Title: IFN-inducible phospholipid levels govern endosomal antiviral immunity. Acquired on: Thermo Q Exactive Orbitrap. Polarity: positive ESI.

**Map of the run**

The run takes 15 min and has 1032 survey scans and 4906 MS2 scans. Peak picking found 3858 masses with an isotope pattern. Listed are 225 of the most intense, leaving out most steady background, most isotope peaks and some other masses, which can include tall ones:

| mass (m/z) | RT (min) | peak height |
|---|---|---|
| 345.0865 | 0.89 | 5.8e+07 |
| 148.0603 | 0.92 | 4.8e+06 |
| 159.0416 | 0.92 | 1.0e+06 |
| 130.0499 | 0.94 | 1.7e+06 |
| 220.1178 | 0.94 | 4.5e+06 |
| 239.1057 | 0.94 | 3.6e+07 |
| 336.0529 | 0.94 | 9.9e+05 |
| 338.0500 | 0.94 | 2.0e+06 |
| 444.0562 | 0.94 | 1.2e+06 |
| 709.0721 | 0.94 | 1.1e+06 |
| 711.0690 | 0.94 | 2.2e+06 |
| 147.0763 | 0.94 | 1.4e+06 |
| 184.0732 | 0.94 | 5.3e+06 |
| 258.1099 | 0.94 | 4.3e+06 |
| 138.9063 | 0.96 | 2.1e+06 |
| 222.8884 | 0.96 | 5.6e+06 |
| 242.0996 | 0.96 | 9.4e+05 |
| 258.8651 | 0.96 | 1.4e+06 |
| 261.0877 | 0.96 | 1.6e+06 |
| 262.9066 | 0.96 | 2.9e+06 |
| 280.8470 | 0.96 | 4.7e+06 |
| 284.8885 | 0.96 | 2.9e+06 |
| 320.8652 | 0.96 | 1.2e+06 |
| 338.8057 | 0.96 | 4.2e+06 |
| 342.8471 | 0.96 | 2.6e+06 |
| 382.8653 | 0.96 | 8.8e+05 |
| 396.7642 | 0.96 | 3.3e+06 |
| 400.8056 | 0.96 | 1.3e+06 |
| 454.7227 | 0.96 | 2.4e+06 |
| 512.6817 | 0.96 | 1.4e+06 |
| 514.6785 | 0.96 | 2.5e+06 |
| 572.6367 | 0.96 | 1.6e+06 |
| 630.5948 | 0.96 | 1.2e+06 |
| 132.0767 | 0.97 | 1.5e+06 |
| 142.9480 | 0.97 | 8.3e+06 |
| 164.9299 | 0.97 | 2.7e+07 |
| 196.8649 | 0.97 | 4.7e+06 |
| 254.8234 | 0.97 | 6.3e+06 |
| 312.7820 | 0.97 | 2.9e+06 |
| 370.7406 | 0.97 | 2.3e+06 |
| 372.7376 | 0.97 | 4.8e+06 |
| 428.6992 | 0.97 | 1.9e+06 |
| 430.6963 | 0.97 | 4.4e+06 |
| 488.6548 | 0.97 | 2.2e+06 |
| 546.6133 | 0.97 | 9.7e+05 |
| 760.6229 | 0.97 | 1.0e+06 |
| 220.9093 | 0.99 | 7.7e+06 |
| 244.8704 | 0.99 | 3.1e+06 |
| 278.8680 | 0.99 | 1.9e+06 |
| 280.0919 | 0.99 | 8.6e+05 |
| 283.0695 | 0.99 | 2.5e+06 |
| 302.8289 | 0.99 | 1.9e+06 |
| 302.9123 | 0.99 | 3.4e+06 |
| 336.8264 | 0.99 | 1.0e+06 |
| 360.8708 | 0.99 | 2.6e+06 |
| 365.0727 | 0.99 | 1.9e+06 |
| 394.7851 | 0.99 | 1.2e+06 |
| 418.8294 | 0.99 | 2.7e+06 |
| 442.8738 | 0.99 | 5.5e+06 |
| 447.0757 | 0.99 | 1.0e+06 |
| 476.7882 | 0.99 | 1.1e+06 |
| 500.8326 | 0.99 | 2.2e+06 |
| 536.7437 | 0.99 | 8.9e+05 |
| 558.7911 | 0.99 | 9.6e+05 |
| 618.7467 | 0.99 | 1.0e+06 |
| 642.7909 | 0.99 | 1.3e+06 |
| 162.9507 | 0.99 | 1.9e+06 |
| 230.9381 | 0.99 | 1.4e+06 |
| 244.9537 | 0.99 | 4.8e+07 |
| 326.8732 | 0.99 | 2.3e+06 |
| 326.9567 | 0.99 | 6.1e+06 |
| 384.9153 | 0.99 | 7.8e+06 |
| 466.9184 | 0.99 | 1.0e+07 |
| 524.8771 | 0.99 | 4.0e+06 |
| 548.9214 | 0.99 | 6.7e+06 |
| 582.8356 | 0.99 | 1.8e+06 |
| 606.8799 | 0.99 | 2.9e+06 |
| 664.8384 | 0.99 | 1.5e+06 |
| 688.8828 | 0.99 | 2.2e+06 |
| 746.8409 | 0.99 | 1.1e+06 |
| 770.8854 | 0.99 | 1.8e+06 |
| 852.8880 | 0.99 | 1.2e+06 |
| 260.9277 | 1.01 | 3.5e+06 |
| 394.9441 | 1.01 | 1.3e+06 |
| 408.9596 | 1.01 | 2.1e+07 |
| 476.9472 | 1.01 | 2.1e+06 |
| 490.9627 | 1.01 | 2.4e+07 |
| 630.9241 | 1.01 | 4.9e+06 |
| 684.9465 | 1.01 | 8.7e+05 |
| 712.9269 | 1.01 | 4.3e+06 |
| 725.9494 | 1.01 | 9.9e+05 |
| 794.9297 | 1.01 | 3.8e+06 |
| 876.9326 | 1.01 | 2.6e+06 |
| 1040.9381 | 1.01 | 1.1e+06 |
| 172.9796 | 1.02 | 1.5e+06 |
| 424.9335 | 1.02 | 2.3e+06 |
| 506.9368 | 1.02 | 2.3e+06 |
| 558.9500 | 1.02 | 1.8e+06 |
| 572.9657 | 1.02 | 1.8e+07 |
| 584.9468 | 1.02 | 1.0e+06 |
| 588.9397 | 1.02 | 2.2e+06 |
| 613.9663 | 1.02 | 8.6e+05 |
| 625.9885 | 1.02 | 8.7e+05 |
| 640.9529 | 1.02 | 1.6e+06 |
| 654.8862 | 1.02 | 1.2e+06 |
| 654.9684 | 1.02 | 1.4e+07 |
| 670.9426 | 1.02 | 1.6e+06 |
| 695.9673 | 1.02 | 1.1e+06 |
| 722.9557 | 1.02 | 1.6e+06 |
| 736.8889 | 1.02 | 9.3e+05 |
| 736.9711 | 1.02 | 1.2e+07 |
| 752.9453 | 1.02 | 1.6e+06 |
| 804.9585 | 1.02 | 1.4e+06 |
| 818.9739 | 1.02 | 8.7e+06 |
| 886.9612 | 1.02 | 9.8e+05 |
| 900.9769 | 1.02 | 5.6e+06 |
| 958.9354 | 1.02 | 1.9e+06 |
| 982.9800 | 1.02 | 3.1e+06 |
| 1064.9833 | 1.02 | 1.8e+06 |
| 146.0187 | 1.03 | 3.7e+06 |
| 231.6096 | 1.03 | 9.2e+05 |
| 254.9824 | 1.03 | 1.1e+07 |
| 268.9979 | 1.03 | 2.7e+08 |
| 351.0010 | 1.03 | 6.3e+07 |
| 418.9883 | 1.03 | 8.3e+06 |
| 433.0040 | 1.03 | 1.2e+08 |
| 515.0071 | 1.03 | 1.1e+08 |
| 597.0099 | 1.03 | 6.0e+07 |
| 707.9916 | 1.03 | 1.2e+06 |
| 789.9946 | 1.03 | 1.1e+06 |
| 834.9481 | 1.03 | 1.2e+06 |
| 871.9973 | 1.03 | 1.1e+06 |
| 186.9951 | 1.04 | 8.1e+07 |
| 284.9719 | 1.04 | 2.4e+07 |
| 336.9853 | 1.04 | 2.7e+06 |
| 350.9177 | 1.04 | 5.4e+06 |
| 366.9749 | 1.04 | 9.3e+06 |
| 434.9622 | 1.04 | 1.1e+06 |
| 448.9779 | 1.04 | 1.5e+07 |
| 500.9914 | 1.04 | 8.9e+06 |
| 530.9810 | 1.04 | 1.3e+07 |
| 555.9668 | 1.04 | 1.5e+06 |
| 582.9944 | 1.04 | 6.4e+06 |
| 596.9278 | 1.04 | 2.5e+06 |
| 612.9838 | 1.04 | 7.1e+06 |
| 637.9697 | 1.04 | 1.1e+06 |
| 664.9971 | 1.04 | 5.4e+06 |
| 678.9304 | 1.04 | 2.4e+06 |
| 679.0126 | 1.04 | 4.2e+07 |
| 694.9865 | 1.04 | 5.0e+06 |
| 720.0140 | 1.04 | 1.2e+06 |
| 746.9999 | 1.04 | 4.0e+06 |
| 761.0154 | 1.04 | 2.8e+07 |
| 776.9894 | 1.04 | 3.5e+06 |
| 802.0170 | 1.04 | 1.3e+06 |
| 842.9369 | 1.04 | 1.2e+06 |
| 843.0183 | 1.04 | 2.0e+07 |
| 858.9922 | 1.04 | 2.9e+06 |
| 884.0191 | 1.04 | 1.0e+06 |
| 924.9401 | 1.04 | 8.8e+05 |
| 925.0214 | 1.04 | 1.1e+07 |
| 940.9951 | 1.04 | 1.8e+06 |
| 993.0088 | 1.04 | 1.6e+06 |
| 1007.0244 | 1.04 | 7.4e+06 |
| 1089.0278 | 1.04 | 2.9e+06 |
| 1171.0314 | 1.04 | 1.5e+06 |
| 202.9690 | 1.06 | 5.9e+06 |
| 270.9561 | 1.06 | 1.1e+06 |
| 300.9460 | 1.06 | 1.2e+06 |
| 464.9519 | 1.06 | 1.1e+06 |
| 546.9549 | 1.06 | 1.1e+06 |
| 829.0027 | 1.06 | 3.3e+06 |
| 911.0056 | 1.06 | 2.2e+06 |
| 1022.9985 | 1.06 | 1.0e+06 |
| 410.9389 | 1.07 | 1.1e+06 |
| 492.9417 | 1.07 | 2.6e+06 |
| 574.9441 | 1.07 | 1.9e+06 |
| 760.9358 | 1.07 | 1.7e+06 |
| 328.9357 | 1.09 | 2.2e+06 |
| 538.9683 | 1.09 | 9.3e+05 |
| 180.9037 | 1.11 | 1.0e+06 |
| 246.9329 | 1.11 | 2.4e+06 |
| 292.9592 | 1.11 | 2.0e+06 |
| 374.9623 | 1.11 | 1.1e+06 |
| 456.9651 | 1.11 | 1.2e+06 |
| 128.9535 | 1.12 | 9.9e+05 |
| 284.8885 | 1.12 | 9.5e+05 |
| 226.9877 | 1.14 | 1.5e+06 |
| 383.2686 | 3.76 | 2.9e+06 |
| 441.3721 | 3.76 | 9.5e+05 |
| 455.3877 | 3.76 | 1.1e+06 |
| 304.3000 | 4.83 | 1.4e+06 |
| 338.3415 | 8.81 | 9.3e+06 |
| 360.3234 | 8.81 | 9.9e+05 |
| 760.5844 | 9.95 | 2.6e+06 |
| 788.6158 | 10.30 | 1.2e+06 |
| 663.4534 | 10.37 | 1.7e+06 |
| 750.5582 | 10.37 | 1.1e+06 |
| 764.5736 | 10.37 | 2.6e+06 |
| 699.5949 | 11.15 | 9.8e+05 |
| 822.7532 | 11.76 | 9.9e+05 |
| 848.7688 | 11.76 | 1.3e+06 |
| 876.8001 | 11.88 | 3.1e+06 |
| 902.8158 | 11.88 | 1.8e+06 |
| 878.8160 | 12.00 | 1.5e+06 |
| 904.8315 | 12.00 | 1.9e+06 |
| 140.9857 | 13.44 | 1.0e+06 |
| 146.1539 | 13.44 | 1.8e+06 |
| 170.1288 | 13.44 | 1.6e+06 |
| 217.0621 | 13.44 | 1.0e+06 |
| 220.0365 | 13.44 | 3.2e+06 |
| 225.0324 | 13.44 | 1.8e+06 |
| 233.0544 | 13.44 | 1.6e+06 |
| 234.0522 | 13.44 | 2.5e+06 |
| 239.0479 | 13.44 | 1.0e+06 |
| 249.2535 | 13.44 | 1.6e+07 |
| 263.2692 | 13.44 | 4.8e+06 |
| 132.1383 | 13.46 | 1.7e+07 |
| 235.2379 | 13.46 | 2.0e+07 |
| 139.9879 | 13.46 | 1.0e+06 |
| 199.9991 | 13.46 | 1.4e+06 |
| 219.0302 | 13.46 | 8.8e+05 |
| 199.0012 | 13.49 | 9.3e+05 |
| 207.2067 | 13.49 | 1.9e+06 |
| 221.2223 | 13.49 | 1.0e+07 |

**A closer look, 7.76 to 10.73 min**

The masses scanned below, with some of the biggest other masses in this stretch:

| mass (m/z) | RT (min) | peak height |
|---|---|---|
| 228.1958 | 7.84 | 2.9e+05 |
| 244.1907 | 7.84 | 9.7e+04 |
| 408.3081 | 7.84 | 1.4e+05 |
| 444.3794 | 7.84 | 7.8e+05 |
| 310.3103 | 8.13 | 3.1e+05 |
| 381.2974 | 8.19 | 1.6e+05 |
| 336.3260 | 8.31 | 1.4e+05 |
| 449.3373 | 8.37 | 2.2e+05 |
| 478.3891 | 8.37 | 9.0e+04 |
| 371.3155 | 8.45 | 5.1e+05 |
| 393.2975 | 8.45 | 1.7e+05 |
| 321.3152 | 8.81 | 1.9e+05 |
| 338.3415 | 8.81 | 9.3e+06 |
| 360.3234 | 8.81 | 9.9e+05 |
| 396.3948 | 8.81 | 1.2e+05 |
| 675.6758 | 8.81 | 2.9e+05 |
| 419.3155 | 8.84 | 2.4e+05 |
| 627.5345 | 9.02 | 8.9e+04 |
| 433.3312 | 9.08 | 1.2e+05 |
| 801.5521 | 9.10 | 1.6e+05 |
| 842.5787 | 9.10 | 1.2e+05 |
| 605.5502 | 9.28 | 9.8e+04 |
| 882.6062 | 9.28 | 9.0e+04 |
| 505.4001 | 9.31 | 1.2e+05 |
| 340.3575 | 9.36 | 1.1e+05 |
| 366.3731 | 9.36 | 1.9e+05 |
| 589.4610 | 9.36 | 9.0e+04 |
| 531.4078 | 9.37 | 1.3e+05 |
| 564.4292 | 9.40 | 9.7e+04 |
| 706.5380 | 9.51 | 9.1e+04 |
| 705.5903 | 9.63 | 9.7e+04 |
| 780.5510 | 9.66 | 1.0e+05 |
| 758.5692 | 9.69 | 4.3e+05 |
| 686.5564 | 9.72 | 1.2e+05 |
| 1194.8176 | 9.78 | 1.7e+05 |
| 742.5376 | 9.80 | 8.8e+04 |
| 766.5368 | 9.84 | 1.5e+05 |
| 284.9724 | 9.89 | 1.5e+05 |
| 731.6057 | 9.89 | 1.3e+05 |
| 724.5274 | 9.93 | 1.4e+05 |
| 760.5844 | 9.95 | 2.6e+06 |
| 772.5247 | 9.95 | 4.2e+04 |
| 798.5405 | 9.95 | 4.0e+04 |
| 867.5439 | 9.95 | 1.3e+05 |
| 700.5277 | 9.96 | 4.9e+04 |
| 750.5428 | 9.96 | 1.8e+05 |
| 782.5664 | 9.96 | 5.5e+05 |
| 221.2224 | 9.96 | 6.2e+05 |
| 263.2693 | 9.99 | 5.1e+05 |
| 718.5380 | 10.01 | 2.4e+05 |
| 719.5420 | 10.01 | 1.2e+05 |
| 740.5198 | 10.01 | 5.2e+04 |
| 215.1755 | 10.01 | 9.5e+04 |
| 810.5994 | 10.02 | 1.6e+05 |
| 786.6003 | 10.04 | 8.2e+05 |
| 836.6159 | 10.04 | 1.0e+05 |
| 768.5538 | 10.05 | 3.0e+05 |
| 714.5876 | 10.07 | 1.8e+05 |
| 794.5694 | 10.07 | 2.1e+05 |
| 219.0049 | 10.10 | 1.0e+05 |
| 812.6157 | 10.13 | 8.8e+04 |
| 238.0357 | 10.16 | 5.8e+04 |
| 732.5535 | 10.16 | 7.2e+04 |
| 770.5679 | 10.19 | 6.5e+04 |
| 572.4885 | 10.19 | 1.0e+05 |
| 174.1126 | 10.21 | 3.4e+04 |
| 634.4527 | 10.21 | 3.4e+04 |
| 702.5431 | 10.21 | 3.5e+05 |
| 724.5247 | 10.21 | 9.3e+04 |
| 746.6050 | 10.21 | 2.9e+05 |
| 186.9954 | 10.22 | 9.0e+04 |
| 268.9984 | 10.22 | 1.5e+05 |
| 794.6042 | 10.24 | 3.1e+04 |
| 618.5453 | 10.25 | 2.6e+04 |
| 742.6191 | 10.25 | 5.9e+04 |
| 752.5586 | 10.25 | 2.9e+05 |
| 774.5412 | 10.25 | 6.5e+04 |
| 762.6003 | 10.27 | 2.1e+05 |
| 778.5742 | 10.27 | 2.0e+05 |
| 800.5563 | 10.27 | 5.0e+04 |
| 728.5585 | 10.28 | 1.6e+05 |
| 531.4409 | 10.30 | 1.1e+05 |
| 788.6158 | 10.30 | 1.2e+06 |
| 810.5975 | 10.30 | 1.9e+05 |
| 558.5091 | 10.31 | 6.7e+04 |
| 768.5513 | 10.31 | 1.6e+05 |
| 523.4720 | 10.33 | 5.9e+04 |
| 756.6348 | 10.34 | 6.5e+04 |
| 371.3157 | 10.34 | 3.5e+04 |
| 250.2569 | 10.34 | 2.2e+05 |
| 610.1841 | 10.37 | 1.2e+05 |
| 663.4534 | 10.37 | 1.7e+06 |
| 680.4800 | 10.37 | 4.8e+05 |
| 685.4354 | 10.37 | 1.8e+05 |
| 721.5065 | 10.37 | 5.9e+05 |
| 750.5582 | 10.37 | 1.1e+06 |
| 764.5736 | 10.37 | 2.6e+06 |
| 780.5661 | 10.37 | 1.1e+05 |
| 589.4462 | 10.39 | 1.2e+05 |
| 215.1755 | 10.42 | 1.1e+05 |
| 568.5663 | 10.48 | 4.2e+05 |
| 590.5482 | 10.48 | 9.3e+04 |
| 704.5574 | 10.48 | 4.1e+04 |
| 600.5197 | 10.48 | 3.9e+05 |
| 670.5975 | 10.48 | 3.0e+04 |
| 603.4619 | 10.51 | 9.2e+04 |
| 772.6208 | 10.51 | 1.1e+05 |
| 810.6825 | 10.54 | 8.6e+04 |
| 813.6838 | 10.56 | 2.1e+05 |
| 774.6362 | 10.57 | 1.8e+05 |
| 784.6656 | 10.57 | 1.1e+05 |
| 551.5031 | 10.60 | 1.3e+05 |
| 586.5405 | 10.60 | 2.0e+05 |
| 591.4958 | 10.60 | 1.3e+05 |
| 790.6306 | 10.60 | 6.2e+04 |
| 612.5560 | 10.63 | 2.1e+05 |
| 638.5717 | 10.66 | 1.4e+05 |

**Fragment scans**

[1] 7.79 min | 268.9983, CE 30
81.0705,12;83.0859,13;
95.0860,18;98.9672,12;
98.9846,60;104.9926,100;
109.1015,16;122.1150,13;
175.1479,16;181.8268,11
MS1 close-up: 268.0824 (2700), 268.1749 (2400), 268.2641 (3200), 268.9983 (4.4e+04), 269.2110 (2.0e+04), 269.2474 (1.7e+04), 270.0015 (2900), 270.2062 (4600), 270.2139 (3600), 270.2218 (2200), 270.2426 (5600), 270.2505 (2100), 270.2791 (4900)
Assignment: Reads as salt cluster ion (C6H9O6Na4+). A better scan would help confirm this.

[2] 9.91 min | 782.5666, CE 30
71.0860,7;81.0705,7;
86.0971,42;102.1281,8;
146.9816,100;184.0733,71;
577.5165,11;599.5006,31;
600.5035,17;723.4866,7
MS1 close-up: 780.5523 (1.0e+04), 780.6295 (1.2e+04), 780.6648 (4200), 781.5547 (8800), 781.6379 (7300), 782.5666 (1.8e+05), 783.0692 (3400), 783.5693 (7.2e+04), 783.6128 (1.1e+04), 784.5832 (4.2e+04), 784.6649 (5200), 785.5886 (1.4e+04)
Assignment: Ion C42H82NNaO8P+, likely [M+Na]+ of C42H82NO8P; structure open. Likely class: Glycerophospholipids.
Peak assignments:
71.0860 = C5H11+
81.0705 = C6H9+
86.0971 = C5H12N+
102.1281 = C6H16N+
146.9816 = C2H5NaO4P+

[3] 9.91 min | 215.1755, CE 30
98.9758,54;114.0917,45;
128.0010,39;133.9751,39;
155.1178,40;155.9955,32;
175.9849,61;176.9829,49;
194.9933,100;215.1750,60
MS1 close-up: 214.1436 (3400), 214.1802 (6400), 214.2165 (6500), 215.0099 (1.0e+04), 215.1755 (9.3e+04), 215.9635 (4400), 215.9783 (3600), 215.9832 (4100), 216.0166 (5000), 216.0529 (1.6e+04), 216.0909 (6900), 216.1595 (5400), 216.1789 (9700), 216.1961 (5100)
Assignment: Tentative composition C11H23N2O2+. The call may need more than this one scan. Much of the strong signal is not assigned to this ion.

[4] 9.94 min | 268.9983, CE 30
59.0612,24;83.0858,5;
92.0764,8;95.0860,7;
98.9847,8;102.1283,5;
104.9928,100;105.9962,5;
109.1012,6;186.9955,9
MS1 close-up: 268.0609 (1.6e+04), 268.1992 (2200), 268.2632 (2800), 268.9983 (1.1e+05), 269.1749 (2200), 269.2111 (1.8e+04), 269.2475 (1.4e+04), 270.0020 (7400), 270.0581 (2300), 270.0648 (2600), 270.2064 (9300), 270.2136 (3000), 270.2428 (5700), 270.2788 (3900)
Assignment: Reads as salt cluster ion (C6H9O6Na4+).

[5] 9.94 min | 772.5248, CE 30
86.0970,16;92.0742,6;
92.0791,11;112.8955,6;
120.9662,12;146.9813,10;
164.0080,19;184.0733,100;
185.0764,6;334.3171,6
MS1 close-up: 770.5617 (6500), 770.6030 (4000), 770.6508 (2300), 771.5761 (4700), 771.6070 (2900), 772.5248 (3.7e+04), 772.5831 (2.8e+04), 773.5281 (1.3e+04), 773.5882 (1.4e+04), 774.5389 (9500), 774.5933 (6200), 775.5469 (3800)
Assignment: Tentative composition C43H76NNaO7P+. Another ion of the same compound would help confirm this.
Peak assignments:
86.0970 = C5H12N+
164.0080 = C2H8NNaO4P+

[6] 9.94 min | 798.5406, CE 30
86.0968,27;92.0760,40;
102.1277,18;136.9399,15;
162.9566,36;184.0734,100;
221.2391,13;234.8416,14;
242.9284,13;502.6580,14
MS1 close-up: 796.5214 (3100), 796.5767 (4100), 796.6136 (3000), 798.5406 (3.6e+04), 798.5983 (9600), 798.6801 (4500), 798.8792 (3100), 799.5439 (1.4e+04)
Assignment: Comes out with scan 2, and the two masses fit one molecule, C42H82NO8P, as [M+Na]+ there and [M+K]+ here. Probably PC 34:1, C42H82NO8P, as [M+K]+. Another ion of the same compound would help confirm this.
Peak assignments:
86.0968 = C5H12N+
102.1277 = C6H16N+
162.9566 = C2H5KO4P+

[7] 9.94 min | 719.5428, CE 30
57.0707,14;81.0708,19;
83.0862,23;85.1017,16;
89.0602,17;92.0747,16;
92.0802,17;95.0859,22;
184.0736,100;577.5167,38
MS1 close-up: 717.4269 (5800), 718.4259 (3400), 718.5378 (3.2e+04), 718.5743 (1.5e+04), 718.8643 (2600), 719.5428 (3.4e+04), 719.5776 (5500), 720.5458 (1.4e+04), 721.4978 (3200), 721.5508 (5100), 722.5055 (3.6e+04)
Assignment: A weak lead: PE 34:1, C39H76NO8P, [M+H]+. The selected precursor is its M+1 isotope peak.

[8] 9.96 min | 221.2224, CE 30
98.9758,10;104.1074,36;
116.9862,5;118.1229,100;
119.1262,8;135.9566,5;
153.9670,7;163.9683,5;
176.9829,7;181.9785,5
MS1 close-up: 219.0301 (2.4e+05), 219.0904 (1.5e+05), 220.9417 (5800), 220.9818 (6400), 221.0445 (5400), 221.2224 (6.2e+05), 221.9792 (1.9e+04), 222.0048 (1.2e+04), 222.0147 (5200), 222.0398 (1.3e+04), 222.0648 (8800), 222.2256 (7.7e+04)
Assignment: Low-mass fragments fit 118.1229 C6H16NO+, 104.1074 C5H14NO+. Possible markers: 104.1074 (choline).

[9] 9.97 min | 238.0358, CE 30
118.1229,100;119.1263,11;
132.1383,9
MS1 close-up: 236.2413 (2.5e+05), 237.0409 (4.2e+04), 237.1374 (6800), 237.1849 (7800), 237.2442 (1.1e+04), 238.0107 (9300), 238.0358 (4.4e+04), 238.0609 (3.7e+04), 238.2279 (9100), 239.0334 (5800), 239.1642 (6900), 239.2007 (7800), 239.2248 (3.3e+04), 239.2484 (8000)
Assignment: Unassigned. The spectrum may be mixed.

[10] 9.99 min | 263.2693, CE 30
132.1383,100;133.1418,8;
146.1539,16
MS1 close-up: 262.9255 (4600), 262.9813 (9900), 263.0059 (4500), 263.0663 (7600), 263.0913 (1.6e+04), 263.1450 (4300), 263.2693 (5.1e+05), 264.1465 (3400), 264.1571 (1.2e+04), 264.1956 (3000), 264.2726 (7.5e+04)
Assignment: Ion C14H35N2O2+, likely [2M+H]+ of C7H17NO; structure open. Likely class: Organonitrogen compounds. Another ion of the same compound would help confirm this.
Peak assignments:
132.1383 = C7H18NO+
146.1539 = C8H20NO+

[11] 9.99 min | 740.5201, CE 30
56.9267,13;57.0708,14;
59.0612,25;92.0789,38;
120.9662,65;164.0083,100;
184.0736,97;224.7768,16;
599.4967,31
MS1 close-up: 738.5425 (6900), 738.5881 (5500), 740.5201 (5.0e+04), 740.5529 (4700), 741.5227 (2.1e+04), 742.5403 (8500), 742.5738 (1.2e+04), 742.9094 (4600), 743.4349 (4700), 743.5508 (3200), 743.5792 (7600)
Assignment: Tentative composition C39H76NNaO8P+. Likely class: Glycerophospholipids.
Peak assignments:
57.0708 = C4H9+
164.0083 = C2H8NNaO4P+

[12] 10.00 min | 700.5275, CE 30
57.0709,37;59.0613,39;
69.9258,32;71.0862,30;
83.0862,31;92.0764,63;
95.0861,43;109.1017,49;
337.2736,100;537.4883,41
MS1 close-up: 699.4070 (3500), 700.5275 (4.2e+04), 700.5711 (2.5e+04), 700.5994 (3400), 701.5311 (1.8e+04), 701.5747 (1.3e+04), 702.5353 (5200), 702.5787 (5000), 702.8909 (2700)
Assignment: Tentative composition C39H75NO7P+.

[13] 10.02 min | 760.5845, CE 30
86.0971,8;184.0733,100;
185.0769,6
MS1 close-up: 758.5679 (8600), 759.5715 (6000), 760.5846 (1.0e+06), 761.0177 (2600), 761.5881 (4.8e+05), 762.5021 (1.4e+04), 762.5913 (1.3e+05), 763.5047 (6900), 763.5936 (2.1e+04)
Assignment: Appears at about the same time as scan 6, and the two masses fit one molecule, C42H82NO8P, as [M+K]+ there and [M+H]+ here. Fragments are those of a phosphatidylcholine. Mass fits PC 34:1, C42H82NO8P, as [M+H]+.
Peak assignments:
86.0971 = C5H12N+
184.0733 = C5H15NO4P+

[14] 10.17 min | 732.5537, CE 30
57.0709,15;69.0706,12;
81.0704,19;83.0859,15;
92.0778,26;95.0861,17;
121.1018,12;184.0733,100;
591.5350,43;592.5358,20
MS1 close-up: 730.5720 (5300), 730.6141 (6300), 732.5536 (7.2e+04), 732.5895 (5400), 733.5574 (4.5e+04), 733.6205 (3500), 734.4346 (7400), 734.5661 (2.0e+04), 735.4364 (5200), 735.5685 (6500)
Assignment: Ion formula C40H79NO8P+; adduct and structure open. Likely class: Glycerophospholipids.
Peak assignments:
57.0709 = C4H9+
69.0706 = C5H9+
81.0704 = C6H9+
83.0859 = C6H11+
95.0861 = C7H11+
121.1018 = C9H13+
184.0733 = C5H15NO4P+

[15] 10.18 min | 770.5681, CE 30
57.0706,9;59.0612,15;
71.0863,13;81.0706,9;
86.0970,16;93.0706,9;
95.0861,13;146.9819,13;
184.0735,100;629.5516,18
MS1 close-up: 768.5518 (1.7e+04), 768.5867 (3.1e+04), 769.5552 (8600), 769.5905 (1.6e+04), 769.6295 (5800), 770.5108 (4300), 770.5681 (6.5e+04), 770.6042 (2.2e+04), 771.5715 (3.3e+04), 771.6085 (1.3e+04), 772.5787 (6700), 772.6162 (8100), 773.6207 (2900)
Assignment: Ion formula C43H81NO8P+; adduct and structure open. Likely class: Glycerophospholipids.
Peak assignments:
57.0706 = C4H9+
71.0863 = C5H11+
81.0706 = C6H9+
86.0970 = C5H12N+
93.0706 = C7H9+
95.0861 = C7H11+
184.0735 = C5H15NO4P+
629.5516 = C41H73O4+

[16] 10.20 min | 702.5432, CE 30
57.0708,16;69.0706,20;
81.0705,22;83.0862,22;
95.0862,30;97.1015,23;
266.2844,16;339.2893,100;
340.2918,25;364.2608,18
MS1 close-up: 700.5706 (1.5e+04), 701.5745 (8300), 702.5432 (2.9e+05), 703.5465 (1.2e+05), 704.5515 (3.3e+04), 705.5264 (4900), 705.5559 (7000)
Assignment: Ion formula C39H77NO7P+; adduct and structure open. Likely class: Glycerophospholipids.
Peak assignments:
57.0708 = C4H9+
69.0706 = C5H9+
81.0705 = C6H9+
83.0862 = C6H11+
95.0862 = C7H11+
97.1015 = C7H13+
266.2844 = C18H36N+

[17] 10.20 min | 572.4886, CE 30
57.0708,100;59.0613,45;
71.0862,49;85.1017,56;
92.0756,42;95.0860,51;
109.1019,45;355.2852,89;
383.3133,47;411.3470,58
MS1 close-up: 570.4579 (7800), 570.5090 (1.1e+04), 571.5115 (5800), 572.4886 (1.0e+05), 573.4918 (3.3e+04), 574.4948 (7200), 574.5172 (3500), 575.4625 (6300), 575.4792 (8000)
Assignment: Tentative composition C33H66NO6+.
Peak assignments:
57.0708 = C4H9+
71.0862 = C5H11+
85.1017 = C6H13+
95.0860 = C7H11+
109.1019 = C8H13+
355.2852 = C21H39O4+

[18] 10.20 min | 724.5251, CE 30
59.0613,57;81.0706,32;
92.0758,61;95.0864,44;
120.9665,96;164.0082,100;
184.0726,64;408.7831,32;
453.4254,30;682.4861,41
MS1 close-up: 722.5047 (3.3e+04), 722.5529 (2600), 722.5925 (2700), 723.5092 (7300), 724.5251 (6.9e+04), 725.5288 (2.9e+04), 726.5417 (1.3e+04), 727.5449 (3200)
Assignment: Tentative composition C39H76NNaO7P+.

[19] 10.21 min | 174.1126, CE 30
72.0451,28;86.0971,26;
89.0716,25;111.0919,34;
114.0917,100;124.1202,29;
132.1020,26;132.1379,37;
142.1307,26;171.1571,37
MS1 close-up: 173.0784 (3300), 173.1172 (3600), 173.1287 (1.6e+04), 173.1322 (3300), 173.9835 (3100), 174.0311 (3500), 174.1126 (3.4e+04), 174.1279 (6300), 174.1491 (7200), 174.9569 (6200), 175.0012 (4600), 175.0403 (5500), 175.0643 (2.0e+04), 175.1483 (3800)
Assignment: Ion C8H16NO3+, likely [M+H]+ of C8H15NO3; structure open. Much of the strong signal is not assigned to this ion.

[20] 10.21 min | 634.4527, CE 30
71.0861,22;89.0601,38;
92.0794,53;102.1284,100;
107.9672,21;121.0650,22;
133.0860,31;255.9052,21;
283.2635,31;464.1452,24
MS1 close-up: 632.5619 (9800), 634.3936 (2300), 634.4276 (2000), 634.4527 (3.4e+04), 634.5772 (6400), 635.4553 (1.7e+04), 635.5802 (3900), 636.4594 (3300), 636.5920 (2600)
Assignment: Tentative composition C33H64NO10+.
Peak assignments:
71.0861 = C5H11+
89.0601 = C4H9O2+
121.0650 = C8H9O+
133.0860 = C6H13O3+
283.2635 = C18H35O2+

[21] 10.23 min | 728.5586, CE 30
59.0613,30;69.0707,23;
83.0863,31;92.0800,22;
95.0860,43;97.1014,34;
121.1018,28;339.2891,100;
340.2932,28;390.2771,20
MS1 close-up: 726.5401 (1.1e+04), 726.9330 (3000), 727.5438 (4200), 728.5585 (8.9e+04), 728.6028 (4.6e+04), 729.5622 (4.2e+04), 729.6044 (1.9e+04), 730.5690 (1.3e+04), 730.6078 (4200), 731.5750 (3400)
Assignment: Ion formula C41H79NO7P+; adduct and structure open. Likely class: Glycerophospholipids.
Peak assignments:
69.0707 = C5H9+
83.0863 = C6H11+
95.0860 = C7H11+
97.1014 = C7H13+
121.1018 = C9H13+
390.2771 = C20H41NO4P+

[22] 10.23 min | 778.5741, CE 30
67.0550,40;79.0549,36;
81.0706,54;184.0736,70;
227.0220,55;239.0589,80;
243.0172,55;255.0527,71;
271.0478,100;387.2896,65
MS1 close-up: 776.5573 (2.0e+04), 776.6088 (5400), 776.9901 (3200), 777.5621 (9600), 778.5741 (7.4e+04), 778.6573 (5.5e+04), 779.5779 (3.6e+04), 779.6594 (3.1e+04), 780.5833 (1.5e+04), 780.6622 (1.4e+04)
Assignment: Tentative composition C45H81NO7P+.
Peak assignments:
67.0550 = C5H7+
79.0549 = C6H7+
81.0706 = C6H9+
184.0736 = C5H15NO4P+
239.0589 = C14H9NO3+•
255.0527 = C14H9NO4+•

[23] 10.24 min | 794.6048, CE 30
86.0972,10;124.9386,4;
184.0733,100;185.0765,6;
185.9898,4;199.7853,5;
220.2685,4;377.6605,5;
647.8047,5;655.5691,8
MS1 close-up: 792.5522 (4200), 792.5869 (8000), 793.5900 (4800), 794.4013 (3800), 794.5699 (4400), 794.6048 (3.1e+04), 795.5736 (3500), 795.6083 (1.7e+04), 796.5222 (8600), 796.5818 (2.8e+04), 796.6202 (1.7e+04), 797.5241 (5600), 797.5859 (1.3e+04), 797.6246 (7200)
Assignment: Lipid: PC O-38:5 (C46H84NO7P, [M+H]+).
Peak assignments:
86.0972 = C5H12N+
184.0733 = C5H15NO4P+
655.5691 = C43H75O4+

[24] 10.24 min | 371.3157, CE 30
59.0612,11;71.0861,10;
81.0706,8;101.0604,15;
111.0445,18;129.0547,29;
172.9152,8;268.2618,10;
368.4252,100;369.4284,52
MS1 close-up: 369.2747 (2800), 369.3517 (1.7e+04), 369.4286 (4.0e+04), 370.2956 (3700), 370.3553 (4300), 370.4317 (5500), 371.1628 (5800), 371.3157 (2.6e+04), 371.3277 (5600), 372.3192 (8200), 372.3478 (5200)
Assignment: Ion formula C22H43O4+; adduct and structure open. Much of the strong signal is not assigned to this ion.

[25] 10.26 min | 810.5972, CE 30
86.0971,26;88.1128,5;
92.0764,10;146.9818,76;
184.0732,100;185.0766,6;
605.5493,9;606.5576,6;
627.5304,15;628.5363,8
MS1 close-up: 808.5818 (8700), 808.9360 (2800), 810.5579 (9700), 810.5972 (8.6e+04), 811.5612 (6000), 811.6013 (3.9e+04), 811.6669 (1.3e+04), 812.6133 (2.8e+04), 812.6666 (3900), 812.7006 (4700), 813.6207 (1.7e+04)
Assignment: Ion formula C44H86NNaO8P+; adduct and structure open. A better scan would help confirm this.
Peak assignments:
86.0971 = C5H12N+
88.1128 = C5H14N+
146.9818 = C2H5NaO4P+
605.5493 = C37H74NaO4+

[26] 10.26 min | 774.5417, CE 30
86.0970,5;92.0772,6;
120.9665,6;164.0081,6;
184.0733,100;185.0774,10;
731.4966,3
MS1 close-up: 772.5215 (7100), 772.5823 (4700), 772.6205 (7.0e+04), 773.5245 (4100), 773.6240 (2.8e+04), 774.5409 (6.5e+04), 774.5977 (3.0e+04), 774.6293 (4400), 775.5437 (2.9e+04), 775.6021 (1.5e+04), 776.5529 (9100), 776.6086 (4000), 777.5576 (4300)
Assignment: Tentative composition C43H78NNaO7P+. Likely class: Glycerophospholipids. Another ion of the same compound would help confirm this.
Peak assignments:
86.0970 = C5H12N+
164.0081 = C2H8NNaO4P+

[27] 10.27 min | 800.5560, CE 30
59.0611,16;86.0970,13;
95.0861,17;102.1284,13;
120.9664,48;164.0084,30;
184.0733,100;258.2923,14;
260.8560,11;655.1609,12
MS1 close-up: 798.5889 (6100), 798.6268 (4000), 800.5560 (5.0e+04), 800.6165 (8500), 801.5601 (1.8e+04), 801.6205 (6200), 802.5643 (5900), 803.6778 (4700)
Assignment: Tentative composition C42H84KNO8P+. Another ion of the same compound would help confirm this.
Peak assignments:
86.0970 = C5H12N+
95.0861 = C7H11+
102.1284 = C6H16N+

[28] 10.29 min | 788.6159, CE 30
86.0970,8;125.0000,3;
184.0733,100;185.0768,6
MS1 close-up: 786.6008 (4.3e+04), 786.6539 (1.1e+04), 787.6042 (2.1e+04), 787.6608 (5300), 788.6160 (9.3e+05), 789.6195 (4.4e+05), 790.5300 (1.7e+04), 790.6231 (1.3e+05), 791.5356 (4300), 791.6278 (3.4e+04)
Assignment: Level 3: PC 36:1 | C44H86NO8P | [M+H]+.
Peak assignments:
86.0970 = C5H12N+
184.0733 = C5H15NO4P+

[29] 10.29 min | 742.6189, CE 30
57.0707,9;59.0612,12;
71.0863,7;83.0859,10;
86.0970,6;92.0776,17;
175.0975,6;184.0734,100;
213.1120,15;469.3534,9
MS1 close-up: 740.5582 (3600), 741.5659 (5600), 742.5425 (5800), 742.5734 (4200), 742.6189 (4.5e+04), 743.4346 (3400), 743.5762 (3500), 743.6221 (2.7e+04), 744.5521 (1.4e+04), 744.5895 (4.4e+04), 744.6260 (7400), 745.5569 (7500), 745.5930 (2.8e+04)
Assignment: Low-mass fragments fit 86.0970 C5H12N+, 83.0859 C6H11+.

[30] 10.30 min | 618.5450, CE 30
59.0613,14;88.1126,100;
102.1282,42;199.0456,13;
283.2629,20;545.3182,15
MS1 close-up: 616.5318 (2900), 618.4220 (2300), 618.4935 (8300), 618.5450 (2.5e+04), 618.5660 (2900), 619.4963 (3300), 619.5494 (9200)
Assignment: Low-mass fragments fit 102.1282 C6H16N+, 88.1126 C5H14N+. Ranked ion formulas (unconfirmed): C39H72NO4+, score 0.65.

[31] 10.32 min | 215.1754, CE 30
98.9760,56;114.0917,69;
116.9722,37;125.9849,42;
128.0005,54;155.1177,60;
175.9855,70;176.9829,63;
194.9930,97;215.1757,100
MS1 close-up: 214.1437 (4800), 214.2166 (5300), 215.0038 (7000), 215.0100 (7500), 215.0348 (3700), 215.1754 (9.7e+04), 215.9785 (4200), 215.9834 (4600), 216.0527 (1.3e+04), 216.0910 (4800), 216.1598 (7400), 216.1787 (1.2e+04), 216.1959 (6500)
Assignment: Tentative composition C11H23N2O2+. The call may need more than this one scan. Much of the strong signal is not assigned to this ion.

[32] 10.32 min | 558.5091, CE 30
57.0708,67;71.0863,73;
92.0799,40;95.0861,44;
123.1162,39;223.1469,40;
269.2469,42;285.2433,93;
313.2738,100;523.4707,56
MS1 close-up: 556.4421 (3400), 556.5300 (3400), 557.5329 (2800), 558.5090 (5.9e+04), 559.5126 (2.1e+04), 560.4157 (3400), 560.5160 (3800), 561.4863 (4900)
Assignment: Ion formula C33H68NO5+; adduct and structure open.

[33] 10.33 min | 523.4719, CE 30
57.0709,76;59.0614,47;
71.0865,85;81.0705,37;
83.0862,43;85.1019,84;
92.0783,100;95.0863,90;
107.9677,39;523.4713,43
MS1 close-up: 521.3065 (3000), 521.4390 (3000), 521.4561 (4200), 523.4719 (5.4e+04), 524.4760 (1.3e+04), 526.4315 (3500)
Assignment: Tentative composition C33H63O4+.
Peak assignments:
57.0709 = C4H9+
71.0865 = C5H11+
81.0705 = C6H9+
83.0862 = C6H11+
85.1019 = C6H13+
95.0863 = C7H11+
523.4713 = precursor

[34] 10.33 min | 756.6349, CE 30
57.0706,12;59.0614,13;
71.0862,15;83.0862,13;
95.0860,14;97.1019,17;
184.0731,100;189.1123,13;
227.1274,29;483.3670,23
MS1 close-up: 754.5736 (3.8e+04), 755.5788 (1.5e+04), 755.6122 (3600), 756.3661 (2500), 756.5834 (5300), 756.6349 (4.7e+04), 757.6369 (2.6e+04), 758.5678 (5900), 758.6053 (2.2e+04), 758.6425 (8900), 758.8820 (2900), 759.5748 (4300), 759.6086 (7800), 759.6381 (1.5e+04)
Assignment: Low-mass fragments fit 97.1019 C7H13+, 95.0860 C7H11+, 83.0862 C6H11+, 71.0862 C5H11+, 57.0706 C4H9+.

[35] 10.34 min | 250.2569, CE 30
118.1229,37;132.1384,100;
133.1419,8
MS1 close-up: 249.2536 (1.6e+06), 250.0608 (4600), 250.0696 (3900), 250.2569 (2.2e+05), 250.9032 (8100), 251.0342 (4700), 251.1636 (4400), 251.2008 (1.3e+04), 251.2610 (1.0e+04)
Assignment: Not annotated.

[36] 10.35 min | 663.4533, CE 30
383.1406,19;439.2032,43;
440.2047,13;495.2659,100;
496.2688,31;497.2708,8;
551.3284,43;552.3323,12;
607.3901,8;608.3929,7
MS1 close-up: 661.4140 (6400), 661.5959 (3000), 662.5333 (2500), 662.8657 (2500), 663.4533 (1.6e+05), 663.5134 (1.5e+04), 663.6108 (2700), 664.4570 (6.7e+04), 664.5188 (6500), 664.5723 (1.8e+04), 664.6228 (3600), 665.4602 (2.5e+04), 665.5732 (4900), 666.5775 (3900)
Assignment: Likely Tris(2,4-di-tert-butylphenyl)phosphate, CC(C)(C)c1ccc(OP(=O)(Oc2ccc(C(C)(C)C)cc2C(C)(C)C)Oc2ccc(C(C)(C)C)cc2C(C)(C)C)c(C(C)(C)C)c1 (C42H63O4P, [M+H]+).

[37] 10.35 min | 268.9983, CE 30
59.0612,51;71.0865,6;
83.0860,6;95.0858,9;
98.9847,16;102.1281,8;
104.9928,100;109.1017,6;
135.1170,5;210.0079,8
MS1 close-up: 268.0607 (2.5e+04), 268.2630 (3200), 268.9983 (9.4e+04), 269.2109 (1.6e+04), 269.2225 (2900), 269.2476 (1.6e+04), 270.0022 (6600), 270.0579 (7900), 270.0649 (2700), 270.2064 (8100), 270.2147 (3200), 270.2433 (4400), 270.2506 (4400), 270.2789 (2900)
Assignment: Reads as salt cluster ion (C6H9O6Na4+).

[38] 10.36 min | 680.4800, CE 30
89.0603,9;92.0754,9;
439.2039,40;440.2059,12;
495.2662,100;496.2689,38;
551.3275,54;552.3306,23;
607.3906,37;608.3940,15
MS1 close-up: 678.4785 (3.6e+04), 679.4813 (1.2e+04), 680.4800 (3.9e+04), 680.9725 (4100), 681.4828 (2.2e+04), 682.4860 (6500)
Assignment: Comes out with scan 36, and together they fit one molecule, C42H63O4P, as [M+H]+ there and [M+NH4]+ here. So this ion is probably C42H67NO4P+.

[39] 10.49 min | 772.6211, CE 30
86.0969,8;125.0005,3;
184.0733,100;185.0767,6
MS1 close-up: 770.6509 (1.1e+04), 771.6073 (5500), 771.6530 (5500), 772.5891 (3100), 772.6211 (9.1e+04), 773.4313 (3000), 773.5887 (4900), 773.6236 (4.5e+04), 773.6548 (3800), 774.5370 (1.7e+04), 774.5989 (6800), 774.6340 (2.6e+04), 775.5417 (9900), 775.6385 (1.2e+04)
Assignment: Level 3: PC O-36:2 | C44H86NO7P | [M+H]+.
Peak assignments:
86.0969 = C5H12N+
184.0733 = C5H15NO4P+

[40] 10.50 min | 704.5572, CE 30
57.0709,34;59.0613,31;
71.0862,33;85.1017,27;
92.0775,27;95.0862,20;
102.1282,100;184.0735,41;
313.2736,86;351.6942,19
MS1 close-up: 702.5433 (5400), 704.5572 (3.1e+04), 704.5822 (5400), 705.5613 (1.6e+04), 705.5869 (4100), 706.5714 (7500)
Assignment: Probably PE O-34:1, C39H78NO7P, as [M+H]+. A better scan would help confirm this.
Peak assignments:
57.0709 = C4H9+
71.0862 = C5H11+
85.1017 = C6H13+
95.0862 = C7H11+
102.1282 = C6H16N+
184.0735 = C5H15NO4P+

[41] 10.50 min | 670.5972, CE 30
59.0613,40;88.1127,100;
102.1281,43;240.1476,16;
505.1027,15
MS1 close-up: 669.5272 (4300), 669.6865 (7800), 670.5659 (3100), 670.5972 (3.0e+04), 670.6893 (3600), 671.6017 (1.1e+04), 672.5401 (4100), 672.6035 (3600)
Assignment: Low-mass fragments fit 102.1281 C6H16N+, 88.1127 C5H14N+.

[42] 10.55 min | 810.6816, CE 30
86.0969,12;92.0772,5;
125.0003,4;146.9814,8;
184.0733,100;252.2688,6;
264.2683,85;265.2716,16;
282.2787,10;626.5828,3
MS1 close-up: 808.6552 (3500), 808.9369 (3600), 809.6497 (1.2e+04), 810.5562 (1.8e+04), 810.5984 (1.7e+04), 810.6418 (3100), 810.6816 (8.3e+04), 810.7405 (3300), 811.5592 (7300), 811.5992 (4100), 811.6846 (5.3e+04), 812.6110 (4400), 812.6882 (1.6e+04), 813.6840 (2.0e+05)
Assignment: [M+H]+ of HexCer 18:1;O2/24:1, C48H91NO8 (rule-based lipid annotation). Double-bond positions are not determined.
Peak assignments:
252.2688 = C17H34N+

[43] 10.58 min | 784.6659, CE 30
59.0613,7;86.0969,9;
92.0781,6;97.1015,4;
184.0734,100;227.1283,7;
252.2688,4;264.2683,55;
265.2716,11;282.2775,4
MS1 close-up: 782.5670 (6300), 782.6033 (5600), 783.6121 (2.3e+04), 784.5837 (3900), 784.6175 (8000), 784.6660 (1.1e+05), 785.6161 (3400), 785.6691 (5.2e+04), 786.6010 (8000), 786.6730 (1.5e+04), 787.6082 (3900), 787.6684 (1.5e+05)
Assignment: hexosylceramide; HexCer 18:1;O2/22:0; C46H89NO8; [M+H]+.
Peak assignments:
227.1283 = C12H19O4+

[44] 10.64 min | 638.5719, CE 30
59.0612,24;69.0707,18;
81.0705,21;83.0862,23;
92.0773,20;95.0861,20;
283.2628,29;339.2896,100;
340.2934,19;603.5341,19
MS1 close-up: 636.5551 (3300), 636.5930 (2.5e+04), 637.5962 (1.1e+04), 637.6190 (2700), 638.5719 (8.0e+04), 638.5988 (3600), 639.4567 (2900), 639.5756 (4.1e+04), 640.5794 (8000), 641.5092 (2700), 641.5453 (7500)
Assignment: Fragments are those of a diacylglycerol. Mass fits DG 18:1_18:1, C39H72O5, as [M+NH4]+. Double-bond positions are not determined.
Peak assignments:
69.0707 = C5H9+
81.0705 = C6H9+
83.0862 = C6H11+
95.0861 = C7H11+

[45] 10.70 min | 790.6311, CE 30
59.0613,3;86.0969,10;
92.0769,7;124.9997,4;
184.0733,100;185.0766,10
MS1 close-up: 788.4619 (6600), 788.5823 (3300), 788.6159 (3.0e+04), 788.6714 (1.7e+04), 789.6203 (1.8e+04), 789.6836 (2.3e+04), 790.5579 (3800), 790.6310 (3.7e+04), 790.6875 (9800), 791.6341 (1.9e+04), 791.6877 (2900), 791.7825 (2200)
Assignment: phosphatidylcholine; PC 36:0; C44H88NO8P; [M+H]+. Sum composition; the individual chains are not resolved.
Peak assignments:
86.0969 = C5H12N+
184.0733 = C5H15NO4P+

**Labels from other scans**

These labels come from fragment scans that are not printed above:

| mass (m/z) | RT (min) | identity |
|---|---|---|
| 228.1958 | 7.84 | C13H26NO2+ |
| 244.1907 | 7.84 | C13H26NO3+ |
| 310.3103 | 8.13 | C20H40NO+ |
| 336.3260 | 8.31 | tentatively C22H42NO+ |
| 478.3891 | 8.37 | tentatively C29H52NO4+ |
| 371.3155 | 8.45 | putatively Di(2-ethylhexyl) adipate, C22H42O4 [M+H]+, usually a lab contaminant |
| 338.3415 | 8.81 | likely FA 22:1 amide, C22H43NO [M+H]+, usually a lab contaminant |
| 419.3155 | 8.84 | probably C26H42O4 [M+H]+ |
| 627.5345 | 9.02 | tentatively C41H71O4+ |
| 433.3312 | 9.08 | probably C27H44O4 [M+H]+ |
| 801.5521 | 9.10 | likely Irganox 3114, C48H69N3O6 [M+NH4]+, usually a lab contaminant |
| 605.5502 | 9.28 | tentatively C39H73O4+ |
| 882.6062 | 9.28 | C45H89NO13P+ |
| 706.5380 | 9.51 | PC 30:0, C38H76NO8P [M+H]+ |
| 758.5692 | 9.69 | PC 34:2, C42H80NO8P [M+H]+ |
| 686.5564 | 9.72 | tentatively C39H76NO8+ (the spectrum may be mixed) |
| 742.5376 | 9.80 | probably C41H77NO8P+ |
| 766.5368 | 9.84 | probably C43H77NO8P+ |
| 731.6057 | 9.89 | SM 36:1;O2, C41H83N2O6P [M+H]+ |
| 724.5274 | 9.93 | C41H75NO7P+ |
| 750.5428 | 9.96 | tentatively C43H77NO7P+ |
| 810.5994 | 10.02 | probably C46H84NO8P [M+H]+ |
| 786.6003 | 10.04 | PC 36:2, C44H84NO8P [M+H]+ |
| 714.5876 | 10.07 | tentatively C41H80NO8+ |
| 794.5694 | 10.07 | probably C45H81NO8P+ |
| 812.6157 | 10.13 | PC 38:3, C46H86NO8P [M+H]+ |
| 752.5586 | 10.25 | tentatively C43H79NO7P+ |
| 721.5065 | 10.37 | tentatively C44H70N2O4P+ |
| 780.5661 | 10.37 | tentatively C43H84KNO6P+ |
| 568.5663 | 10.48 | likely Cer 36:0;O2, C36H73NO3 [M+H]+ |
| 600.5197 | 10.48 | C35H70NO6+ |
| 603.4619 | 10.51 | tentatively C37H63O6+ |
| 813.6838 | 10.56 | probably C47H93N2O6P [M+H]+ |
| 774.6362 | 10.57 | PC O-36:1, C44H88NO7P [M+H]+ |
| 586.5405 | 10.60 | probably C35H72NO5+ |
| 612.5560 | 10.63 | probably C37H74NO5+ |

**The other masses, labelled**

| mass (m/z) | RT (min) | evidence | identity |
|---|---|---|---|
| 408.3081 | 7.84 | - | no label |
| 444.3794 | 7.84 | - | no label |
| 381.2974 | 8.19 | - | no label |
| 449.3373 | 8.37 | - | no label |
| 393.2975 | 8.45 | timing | probably [M+Na]+ of the molecule that gives 371.3155 (putatively Di(2-ethylhexyl) adipate), usually a lab contaminant |
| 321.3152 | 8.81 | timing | probably [M+H-NH3]+ of the molecule that gives 338.3415 (likely FA 22:1 amide), usually a lab contaminant |
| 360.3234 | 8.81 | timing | probably [M+Na]+ of the molecule that gives 338.3415 (likely FA 22:1 amide), usually a lab contaminant |
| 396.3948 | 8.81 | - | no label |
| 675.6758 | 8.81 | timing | probably [2M+H]+ of the molecule that gives 338.3415 (likely FA 22:1 amide), usually a lab contaminant |
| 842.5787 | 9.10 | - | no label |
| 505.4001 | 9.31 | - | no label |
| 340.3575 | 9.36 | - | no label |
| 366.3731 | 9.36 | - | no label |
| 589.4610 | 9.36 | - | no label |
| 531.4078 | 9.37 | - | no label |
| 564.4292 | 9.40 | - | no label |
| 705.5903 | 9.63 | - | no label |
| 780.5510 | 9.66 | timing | probably [M+Na]+ of the molecule that gives 758.5692 (PC 34:2) |
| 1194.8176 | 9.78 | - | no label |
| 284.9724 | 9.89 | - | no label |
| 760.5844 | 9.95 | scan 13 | PC 34:1, C42H82NO8P [M+H]+ |
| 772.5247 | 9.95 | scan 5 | tentatively C43H76NNaO7P+ |
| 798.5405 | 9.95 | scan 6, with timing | probably [M+K]+ of the molecule that gives 760.5844 (PC 34:1) |
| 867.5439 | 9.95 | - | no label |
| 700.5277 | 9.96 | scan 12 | tentatively C39H75NO7P+ |
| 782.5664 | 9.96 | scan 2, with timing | probably [M+Na]+ of the molecule that gives 760.5844 (PC 34:1) |
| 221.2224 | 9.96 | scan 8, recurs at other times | no label (perhaps background, or a peak's tail) |
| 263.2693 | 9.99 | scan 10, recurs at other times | probably C7H17NO [2M+H]+ (perhaps background, or a peak's tail) |
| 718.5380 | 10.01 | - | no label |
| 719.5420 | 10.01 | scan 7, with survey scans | probably an isotope peak of 718.5380 |
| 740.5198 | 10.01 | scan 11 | tentatively C39H76NNaO8P+ |
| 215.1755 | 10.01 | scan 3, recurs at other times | tentatively C11H23N2O2+ (the spectrum may be mixed) (perhaps background, or a peak's tail) |
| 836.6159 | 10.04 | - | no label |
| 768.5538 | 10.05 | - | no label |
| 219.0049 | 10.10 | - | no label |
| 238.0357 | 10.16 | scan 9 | no label |
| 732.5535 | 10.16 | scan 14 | C40H79NO8P+ |
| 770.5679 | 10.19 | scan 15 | C43H81NO8P+ |
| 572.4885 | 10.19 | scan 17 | tentatively C33H66NO6+ |
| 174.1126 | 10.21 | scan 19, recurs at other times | probably C8H15NO3 [M+H]+ (the spectrum may be mixed) (perhaps background, or a peak's tail) |
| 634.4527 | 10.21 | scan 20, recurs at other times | tentatively C33H64NO10+ (perhaps background, or a peak's tail) |
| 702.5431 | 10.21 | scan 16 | C39H77NO7P+ |
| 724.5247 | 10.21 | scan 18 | tentatively C39H76NNaO7P+ |
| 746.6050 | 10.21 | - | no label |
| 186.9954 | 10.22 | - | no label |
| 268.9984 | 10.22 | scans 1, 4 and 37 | probably a salt cluster ion |
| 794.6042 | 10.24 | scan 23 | PC O-38:5, C46H84NO7P [M+H]+ |
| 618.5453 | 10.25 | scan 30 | no label |
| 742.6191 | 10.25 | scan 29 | no label |
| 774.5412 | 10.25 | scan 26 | tentatively C43H78NNaO7P+ |
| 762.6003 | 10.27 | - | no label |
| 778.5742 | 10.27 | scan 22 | tentatively C45H81NO7P+ |
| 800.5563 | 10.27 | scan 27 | tentatively C42H84KNO8P+ |
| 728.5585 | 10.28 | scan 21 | C41H79NO7P+ |
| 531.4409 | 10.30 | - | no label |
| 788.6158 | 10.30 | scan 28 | PC 36:1, C44H86NO8P [M+H]+ |
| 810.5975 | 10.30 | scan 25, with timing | probably [M+Na]+ of the molecule that gives 788.6158 (PC 36:1) |
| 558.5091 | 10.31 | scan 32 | probably C33H68NO5+ |
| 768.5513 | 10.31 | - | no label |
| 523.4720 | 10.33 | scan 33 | tentatively C33H63O4+ |
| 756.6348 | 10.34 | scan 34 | no label |
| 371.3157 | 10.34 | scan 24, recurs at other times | probably C22H43O4+ (the spectrum may be mixed) (perhaps background, or a peak's tail) |
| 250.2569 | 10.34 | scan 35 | no label |
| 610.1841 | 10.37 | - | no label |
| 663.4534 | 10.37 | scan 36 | likely Tris(2,4-di-tert-butylphenyl)phosphate, C42H63O4P [M+H]+, usually a lab contaminant |
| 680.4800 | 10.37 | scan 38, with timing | probably [M+NH4]+ of the molecule that gives 663.4534 (likely Tris(2,4-di-tert-butylphenyl)phosphate), usually a lab contaminant |
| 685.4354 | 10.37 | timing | probably [M+Na]+ of the molecule that gives 663.4534 (likely Tris(2,4-di-tert-butylphenyl)phosphate), usually a lab contaminant |
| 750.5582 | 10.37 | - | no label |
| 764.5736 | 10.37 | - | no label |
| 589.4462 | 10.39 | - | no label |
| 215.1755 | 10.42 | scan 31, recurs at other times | tentatively C11H23N2O2+ (the spectrum may be mixed) (perhaps background, or a peak's tail) |
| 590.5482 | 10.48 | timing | probably [M+Na]+ of the molecule that gives 568.5663 (likely Cer 36:0;O2) |
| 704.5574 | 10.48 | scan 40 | likely PE O-34:1, C39H78NO7P [M+H]+ |
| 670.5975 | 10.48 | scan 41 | no label |
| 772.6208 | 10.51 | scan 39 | PC O-36:2, C44H86NO7P [M+H]+ |
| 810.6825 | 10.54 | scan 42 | HexCer 18:1;O2/24:1, C48H91NO8 [M+H]+ |
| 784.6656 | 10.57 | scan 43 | HexCer 18:1;O2/22:0, C46H89NO8 [M+H]+ |
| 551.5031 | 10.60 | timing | probably [M+H-H2O]+ of the molecule that gives 586.5405 (C35H68O5) |
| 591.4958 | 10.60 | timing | probably [M+Na]+ of the molecule that gives 586.5405 (C35H68O5) |
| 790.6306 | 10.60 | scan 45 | PC 36:0, C44H88NO8P [M+H]+ |
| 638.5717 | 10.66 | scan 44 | DG 18:1_18:1, C39H72O5 [M+NH4]+ |

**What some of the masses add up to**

- At 8.45 min, 2 masses probably come from one molecule, putatively Di(2-ethylhexyl) adipate (C22H42O4), usually a lab contaminant: 371.3155 [M+H]+ and 393.2975 [M+Na]+.
- At 8.81 min, 4 masses probably come from one molecule, likely FA 22:1 amide (C22H43NO), usually a lab contaminant: 338.3415 [M+H]+, 360.3234 [M+Na]+, 675.6758 [2M+H]+ and 321.3152 [M+H-NH3]+.
- At 9.69 min, 2 masses probably come from one molecule, PC 34:2 (C42H80NO8P): 758.5692 [M+H]+ and 780.5510 [M+Na]+.
- At 9.95 min, 3 masses probably come from one molecule, PC 34:1 (C42H82NO8P): 760.5844 [M+H]+, 782.5664 [M+Na]+ and 798.5405 [M+K]+.
- At 10.30 min, 2 masses probably come from one molecule, PC 36:1 (C44H86NO8P): 788.6158 [M+H]+ and 810.5975 [M+Na]+.
- At 10.37 min, 3 masses probably come from one molecule, likely Tris(2,4-di-tert-butylphenyl)phosphate (C42H63O4P), usually a lab contaminant: 663.4534 [M+H]+, 685.4354 [M+Na]+ and 680.4800 [M+NH4]+.
- At 10.48 min, 2 masses probably come from one molecule, likely Cer 36:0;O2 (C36H73NO3): 568.5663 [M+H]+ and 590.5482 [M+Na]+.
- At 10.60 min, 3 masses probably come from one molecule, C35H68O5: 586.5405 [M+NH4]+, 591.4958 [M+Na]+ and 551.5031 [M+H-H2O]+.